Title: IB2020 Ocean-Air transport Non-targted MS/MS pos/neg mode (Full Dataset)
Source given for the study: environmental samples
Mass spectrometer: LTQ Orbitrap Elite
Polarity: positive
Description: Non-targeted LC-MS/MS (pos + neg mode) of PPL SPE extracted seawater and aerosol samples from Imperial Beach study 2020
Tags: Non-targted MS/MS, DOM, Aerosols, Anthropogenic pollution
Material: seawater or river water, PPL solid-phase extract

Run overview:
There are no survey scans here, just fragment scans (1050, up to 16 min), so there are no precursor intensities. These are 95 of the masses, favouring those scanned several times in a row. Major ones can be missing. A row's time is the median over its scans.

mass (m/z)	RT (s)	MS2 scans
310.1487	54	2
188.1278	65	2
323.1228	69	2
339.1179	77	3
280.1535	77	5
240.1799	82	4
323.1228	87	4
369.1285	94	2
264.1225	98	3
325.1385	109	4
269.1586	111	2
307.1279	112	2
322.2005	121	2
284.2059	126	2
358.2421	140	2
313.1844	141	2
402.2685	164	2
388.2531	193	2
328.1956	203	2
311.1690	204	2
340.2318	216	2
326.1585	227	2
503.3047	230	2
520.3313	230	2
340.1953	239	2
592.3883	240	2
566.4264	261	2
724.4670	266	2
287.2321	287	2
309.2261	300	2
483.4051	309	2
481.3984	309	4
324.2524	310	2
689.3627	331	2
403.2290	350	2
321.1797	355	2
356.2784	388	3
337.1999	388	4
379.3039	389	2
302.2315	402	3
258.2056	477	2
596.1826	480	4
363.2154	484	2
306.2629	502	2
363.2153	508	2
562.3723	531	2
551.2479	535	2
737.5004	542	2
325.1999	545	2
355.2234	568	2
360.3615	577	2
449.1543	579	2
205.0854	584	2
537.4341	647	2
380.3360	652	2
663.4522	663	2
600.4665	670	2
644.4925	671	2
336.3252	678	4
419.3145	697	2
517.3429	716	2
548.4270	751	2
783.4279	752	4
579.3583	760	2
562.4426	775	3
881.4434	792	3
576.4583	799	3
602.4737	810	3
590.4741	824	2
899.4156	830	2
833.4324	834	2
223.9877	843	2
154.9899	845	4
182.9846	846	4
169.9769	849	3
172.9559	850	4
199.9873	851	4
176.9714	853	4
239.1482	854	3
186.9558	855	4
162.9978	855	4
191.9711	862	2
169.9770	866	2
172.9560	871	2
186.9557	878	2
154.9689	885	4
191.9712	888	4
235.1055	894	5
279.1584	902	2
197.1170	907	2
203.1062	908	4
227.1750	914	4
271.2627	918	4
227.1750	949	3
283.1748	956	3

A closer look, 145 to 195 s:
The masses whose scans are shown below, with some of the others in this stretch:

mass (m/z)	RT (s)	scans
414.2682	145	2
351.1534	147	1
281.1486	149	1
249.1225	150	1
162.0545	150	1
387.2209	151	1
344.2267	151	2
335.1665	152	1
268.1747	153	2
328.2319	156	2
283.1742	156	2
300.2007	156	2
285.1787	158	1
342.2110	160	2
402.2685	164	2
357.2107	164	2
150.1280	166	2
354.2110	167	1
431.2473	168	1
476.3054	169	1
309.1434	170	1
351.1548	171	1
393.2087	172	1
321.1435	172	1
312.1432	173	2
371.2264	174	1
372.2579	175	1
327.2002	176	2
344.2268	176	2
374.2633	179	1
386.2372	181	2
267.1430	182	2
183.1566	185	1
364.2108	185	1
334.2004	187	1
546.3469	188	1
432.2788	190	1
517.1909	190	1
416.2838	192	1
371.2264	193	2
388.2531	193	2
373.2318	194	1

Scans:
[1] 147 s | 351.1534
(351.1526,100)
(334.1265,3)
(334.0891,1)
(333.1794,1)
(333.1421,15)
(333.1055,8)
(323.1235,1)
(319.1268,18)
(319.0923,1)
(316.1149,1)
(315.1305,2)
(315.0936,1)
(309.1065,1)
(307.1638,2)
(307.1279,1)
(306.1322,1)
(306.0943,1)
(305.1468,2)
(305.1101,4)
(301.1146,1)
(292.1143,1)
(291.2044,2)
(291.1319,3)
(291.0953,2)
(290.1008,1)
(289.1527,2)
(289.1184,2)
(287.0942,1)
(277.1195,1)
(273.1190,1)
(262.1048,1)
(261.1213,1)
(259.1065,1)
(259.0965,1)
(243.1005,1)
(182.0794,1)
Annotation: Ion formula probably C17H23N2O6+. Confidence 0.75.
Assigned peaks: m/z 351.1526 precursor | m/z 334.1265 C17H20NO6+ (NH3 lost) | m/z 333.1421 C17H21N2O5+ (H2O lost) | m/z 319.1268 C16H19N2O5+ (CH4O lost) | m/z 316.1149 C17H18NO5+ (H2O + NH3 lost) | m/z 309.1065 C14H17N2O6+ (C3H6 lost) | m/z 307.1638 C16H23N2O4+ (CO2 lost) | m/z 306.1322 C16H20NO5+ (CH3NO lost) | m/z 305.1468 C16H21N2O4+ (CH2O2 lost) | m/z 291.1319 C15H19N2O4+ (C2H4O2 lost) | m/z 291.0953 C14H15N2O5+ (C3H8O lost) | m/z 290.1008 C15H16NO5+ (C2H7NO lost) | m/z 289.1527 C16H21N2O3+ (CH2O3 lost) | m/z 261.1213 C14H17N2O3+ (C3H6O3 lost) | m/z 182.0794 C9H12NO3+

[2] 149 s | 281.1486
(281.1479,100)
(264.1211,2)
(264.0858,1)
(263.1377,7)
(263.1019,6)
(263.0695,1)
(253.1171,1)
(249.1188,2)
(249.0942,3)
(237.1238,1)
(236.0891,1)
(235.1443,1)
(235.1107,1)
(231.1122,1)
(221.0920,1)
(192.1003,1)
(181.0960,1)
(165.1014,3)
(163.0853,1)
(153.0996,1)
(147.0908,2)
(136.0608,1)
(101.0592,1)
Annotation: Ion formula probably C14H21N2O4+. Confidence 0.78.
Assigned peaks: m/z 281.1479 precursor | m/z 264.1211 C14H18NO4+ (NH3 lost) | m/z 263.1377 C14H19N2O3+ (H2O lost) | m/z 253.1171 C12H17N2O4+ (C2H4 lost) | m/z 231.1122 C13H15N2O2+ | m/z 192.1003 C11H14NO2+ (C3H7NO2 lost) | m/z 181.0960 C9H13N2O2+ | m/z 165.1014 C9H13N2O+ | m/z 163.0853 C9H11N2O+ | m/z 147.0908 C9H11N2+ | m/z 101.0592 C5H9O2+

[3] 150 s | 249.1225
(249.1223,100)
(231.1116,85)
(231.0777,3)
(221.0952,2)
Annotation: Ion C13H17N2O3+, likely [M+H]+ of C13H16N2O3; structure open. Confidence 0.72.
Possible structures for C13H16N2O3 [M+H]+ (probability): 7% CC1=C(N2CC2)C(=O)C(CCO)=C(N2CC2)C1=O | 7% Cc1c(CO)c2c(n1C)C(=O)C=C(N(C)C)C2=O | 86% not listed
Assigned peaks: m/z 249.1223 precursor | m/z 231.1116 C13H15N2O2+ (H2O lost)

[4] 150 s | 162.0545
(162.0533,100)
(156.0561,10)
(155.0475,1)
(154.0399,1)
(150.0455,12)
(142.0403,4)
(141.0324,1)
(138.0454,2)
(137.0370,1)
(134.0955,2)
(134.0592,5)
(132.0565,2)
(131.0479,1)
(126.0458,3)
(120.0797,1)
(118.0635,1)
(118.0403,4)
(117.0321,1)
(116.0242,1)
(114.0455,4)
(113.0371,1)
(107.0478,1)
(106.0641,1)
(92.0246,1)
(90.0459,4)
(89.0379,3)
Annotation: Composition C9H8NO2+; not identified further.

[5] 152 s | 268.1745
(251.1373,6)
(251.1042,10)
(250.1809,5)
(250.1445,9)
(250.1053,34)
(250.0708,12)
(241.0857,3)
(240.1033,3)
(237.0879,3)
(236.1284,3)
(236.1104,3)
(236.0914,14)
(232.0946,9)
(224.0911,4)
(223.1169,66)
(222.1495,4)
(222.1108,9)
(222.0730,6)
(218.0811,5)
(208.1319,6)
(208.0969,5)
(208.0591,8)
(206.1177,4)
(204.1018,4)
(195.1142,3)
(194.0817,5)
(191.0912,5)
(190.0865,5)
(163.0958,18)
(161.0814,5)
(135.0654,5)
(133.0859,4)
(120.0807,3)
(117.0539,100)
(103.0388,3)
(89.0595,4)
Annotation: Ion C11H26NO6+, likely [M+NH4]+ of C11H22O6; structure open. A better scan would help confirm this. Confidence 0.76.
Assigned peaks: m/z 223.1169 C9H19O6+ (C2H7N lost) | m/z 163.0958 C7H15O4+ | m/z 117.0539 C5H9O3+

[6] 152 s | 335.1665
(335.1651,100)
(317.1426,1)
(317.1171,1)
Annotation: Composition C13H28NaO8+; not identified further. Another ion of the same compound would help confirm this.

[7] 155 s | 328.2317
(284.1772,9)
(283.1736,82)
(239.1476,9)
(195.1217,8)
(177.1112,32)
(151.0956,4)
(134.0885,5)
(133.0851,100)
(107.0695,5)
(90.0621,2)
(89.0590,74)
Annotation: [M+NH4]+ of C14H30O7; best candidate, uncertain: CCOCCOCCOCCOCCOCCOCCO. Confidence 0.63. Class: Organooxygen compounds.
Possible structures for C14H30O7 [M+NH4]+ (probability): 63% CCOCCOCCOCCOCCOCCOCCO | 37% not listed
Assigned peaks: m/z 283.1736 C12H27O7+ (C2H7N lost) | m/z 239.1476 C10H23O6+ (C4H11NO lost) | m/z 195.1217 C8H19O5+ | m/z 177.1112 C8H17O4+ | m/z 133.0851 C6H13O3+ | m/z 107.0695 C4H11O3+ | m/z 89.0590 C4H9O2+

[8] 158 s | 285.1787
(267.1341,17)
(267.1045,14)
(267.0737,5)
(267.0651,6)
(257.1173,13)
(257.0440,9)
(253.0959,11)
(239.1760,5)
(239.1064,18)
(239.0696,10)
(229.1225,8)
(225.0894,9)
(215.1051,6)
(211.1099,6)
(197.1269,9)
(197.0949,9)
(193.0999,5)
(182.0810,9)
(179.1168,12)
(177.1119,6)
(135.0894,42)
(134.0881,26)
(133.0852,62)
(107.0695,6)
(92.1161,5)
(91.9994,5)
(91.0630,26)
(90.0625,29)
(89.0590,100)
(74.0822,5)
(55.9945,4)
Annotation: By mass alone: 133.0852 C6H13O3+, 107.0695 C4H11O3+, 89.0590 C4H9O2+. Often a marker: 133.0852 (polyethylene glycol unit), 89.0590 (polyethylene glycol unit); isomers are possible.

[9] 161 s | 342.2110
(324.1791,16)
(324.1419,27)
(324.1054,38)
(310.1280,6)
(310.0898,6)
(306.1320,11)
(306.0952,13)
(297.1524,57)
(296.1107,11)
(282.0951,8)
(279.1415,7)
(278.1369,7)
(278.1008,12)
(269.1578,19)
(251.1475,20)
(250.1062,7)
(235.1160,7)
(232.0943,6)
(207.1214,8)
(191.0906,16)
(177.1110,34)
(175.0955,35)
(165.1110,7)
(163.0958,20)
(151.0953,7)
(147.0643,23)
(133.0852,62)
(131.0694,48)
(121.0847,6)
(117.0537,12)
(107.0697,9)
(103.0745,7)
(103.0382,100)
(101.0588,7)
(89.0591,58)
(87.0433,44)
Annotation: [M+NH4]+ of C14H28O8; a weak lead is CCOC(=O)COCCOCCOCCOCCOCCO or something close to it. Confidence 0.51.
Possible structures for C14H28O8 [M+NH4]+ (probability): 42% CCOC(=O)COCCOCCOCCOCCOCCO | 58% not listed
Assigned peaks: m/z 297.1524 C12H25O8+ (C2H7N lost) | m/z 279.1415 C12H23O7+ | m/z 269.1578 C11H25O7+ (C3H7NO lost) | m/z 251.1475 C11H23O6+ (C3H9NO2 lost) | m/z 207.1214 C9H19O5+ | m/z 177.1110 C8H17O4+ | m/z 175.0955 C8H15O4+ | m/z 165.1110 C7H17O4+ | m/z 163.0958 C7H15O4+ | m/z 151.0953 C6H15O4+ | m/z 147.0643 C6H11O4+ | m/z 133.0852 C6H13O3+ | m/z 131.0694 C6H11O3+ | m/z 121.0847 C5H13O3+ | m/z 117.0537 C5H9O3+ | m/z 107.0697 C4H11O3+ | m/z 103.0745 C5H11O2+ | m/z 103.0382 C4H7O3+ | m/z 101.0588 C5H9O2+ | m/z 89.0591 C4H9O2+ | m/z 87.0433 C4H7O2+

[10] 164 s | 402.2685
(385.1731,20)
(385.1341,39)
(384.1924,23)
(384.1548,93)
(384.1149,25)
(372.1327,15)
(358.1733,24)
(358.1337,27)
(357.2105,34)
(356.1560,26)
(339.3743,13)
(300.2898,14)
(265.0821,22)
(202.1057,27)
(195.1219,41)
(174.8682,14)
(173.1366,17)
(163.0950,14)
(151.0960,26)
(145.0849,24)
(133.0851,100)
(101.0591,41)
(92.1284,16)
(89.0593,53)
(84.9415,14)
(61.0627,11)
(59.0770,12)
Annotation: Ion formula probably C17H40NO9+.

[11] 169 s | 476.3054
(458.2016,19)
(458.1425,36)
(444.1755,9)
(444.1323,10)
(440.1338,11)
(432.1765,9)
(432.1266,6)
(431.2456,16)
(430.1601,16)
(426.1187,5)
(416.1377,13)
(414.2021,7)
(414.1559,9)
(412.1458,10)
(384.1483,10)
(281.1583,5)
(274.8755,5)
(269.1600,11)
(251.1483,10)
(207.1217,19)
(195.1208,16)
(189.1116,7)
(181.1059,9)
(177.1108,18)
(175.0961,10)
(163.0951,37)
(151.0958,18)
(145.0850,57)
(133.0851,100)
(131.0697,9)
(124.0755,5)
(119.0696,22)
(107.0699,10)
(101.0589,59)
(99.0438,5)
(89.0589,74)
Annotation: Likely decaethylene glycol, OCCOCCOCCOCCOCCOCCOCCOCCOCCOCCO (C20H42O11, [M+NH4]+). Confidence 0.82. Class: Organooxygen compounds.
Possible structures for C20H42O11 [M+NH4]+ (probability): 82% decaethylene glycol, OCCOCCOCCOCCOCCOCCOCCOCCOCCOCCO | 18% not listed
Assigned peaks: m/z 431.2456 C18H39O11+ (C2H7N lost) | m/z 251.1483 C11H23O6+ (*COCCOCCOCCOCCOCCO) | m/z 207.1217 C9H19O5+ (*COCCOCCOCCOCCO) | m/z 195.1208 C8H19O5+ (*OCCOCCOCCOCCO) | m/z 189.1116 C9H17O4+ | m/z 181.1059 C7H17O5+ | m/z 177.1108 C8H17O4+ (*CCOCCOCCOCCO) | m/z 175.0961 C8H15O4+ | m/z 163.0951 C7H15O4+ (*COCCOCCOCCO) | m/z 151.0958 C6H15O4+ (*OCCOCCOCCO) | m/z 145.0850 C7H13O3+ | m/z 133.0851 C6H13O3+ (*CCOCCOCCO) | m/z 131.0697 C6H11O3+ | m/z 119.0696 C5H11O3+ (*COCCOCCO) | m/z 107.0699 C4H11O3+ (*OCCOCCO) | m/z 101.0589 C5H9O2+ | m/z 99.0438 C5H7O2+ | m/z 89.0589 C4H9O2+ (*CCOCCO)

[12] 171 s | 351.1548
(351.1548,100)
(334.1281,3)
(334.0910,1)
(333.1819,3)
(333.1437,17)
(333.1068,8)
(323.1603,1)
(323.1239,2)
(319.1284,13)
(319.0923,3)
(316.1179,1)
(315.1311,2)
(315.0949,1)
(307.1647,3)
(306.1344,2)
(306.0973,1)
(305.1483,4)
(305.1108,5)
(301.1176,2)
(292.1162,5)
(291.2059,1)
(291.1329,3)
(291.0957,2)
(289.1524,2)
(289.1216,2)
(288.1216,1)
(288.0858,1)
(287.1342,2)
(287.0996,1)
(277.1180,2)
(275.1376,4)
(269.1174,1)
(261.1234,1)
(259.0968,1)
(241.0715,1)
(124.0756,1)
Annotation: Ion formula probably C17H23N2O6+.

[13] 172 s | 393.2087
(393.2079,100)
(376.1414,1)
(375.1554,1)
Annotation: Composition C16H34NaO9+; not identified further. Another ion of the same compound would help confirm this.

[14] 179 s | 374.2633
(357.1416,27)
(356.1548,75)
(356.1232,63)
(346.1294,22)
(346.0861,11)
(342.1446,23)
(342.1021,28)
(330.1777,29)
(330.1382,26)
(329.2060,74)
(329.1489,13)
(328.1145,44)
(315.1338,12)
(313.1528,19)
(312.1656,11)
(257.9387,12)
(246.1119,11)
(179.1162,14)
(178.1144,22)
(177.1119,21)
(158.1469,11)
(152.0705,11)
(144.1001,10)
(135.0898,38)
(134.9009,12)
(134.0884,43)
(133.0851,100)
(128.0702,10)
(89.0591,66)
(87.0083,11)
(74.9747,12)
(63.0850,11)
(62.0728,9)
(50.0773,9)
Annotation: By mass alone: 133.0851 C6H13O3+, 128.0702 C6H10NO2+, 89.0591 C4H9O2+. Often a marker: 133.0851 (polyethylene glycol unit), 89.0591 (polyethylene glycol unit); isomers are possible.

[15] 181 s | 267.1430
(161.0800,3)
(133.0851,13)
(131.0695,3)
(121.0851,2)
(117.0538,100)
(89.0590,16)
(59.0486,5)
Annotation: Ion C11H23O7+, likely [M+H]+ of C11H22O7; structure open. Confidence 1.00. Class: Carboxylic acids and derivatives.
Possible structures for C11H22O7 [M+H]+ (probability): 37% COC(=O)COCCOCCOCCOCCO | 63% not listed
Assigned peaks: m/z 133.0851 C6H13O3+ | m/z 117.0538 C5H9O3+ | m/z 89.0590 C4H9O2+ | m/z 59.0486 C3H7O+

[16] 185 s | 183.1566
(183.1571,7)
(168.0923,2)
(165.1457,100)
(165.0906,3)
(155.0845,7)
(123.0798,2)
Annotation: Precursor loses H2O to 165.1457.

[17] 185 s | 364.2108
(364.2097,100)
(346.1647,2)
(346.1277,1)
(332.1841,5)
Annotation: Ion formula probably C20H30NO5+. Confidence 0.67.
Assigned peaks: m/z 364.2097 precursor | m/z 332.1841 C19H26NO4+ (CH4O lost)

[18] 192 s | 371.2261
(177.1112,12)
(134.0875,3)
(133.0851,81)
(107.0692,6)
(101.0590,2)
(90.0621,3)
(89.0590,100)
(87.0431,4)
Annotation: Composition C16H35O9+; not identified further. Confidence 0.99. Class: Organooxygen compounds.
Assigned peaks: m/z 177.1112 C8H17O4+ | m/z 133.0851 C6H13O3+ | m/z 107.0692 C4H11O3+ | m/z 89.0590 C4H9O2+

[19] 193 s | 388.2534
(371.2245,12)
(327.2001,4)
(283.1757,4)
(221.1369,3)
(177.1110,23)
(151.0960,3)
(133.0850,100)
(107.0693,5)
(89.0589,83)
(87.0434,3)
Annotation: Likely Octaethylene glycol, OCCOCCOCCOCCOCCOCCOCCOCCO (C16H34O9, [M+NH4]+). Confidence 0.89. Class: Organooxygen compounds.
Possible structures for C16H34O9 [M+NH4]+ (probability): 89% Octaethylene glycol, OCCOCCOCCOCCOCCOCCOCCOCCO | 11% not listed
Assigned peaks: m/z 371.2245 C16H35O9+ (NH3 lost) | m/z 177.1110 C8H17O4+ (*CCOCCOCCOCCO) | m/z 133.0850 C6H13O3+ (*CCOCCOCCO) | m/z 107.0693 C4H11O3+ (*OCCOCCO) | m/z 89.0589 C4H9O2+ (*CCOCCO)

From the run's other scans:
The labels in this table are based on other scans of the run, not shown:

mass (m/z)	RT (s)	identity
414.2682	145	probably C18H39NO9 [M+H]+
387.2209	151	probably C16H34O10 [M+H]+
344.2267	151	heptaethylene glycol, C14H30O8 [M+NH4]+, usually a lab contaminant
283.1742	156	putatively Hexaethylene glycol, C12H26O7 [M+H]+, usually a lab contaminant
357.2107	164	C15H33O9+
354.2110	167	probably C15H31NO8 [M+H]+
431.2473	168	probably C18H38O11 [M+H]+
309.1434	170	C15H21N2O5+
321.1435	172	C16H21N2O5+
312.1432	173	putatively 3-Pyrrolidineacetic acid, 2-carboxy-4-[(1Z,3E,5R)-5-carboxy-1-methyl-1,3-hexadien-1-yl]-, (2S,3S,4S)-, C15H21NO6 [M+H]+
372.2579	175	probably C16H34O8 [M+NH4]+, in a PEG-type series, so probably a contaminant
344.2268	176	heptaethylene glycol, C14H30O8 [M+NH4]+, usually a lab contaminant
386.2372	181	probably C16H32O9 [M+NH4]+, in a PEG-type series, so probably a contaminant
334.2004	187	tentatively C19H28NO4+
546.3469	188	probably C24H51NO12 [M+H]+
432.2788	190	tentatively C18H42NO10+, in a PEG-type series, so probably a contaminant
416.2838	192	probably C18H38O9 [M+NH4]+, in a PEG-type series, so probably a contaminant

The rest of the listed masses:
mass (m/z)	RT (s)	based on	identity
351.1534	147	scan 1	tentatively C17H23N2O6+
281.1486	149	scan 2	tentatively C14H21N2O4+
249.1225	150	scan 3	probably C13H16N2O3 [M+H]+
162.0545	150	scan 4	probably C9H8NO2+
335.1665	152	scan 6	probably C13H28NaO8+
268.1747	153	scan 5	probably C11H22O6 [M+NH4]+
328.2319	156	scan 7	tentatively CCOCCOCCOCCOCCOCCOCCO, C14H30O7 [M+NH4]+, usually a lab contaminant
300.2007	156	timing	probably [M+NH4]+ of the molecule that gives 283.1742 (putatively Hexaethylene glycol), usually a lab contaminant
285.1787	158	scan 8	unlabelled
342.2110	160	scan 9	tentatively CCOC(=O)COCCOCCOCCOCCOCCO or an isomer, C14H28O8 [M+NH4]+, usually a lab contaminant
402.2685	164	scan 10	tentatively C17H40NO9+
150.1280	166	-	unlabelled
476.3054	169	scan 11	likely decaethylene glycol, C20H42O11 [M+NH4]+, usually a lab contaminant
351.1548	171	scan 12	tentatively C17H23N2O6+
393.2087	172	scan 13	probably C16H34NaO9+
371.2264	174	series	likely a PEG-type polymer or detergent, one of a series with steps of C2H4O
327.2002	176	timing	probably [M+H]+ of the molecule that gives 344.2268 (heptaethylene glycol), usually a lab contaminant
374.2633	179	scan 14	unlabelled
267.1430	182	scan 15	probably C11H22O7 [M+H]+
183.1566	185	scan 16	unlabelled
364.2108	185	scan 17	tentatively C20H30NO5+
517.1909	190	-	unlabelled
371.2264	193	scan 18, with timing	probably [M+H]+ of the molecule that gives 388.2531 (likely Octaethylene glycol), usually a lab contaminant
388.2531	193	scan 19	likely Octaethylene glycol, C16H34O9 [M+NH4]+, usually a lab contaminant
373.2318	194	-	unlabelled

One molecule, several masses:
- At 156 s, 2 masses probably come from one molecule, putatively Hexaethylene glycol (C12H26O7), usually a lab contaminant: 283.1742 [M+H]+ and 300.2007 [M+NH4]+.
- At 176 s, 2 masses probably come from one molecule, heptaethylene glycol (C14H30O8), usually a lab contaminant: 344.2268 [M+NH4]+ and 327.2002 [M+H]+.
- At 193 s, 2 masses probably come from one molecule, likely Octaethylene glycol (C16H34O9), usually a lab contaminant: 388.2531 [M+NH4]+ and 371.2264 [M+H]+.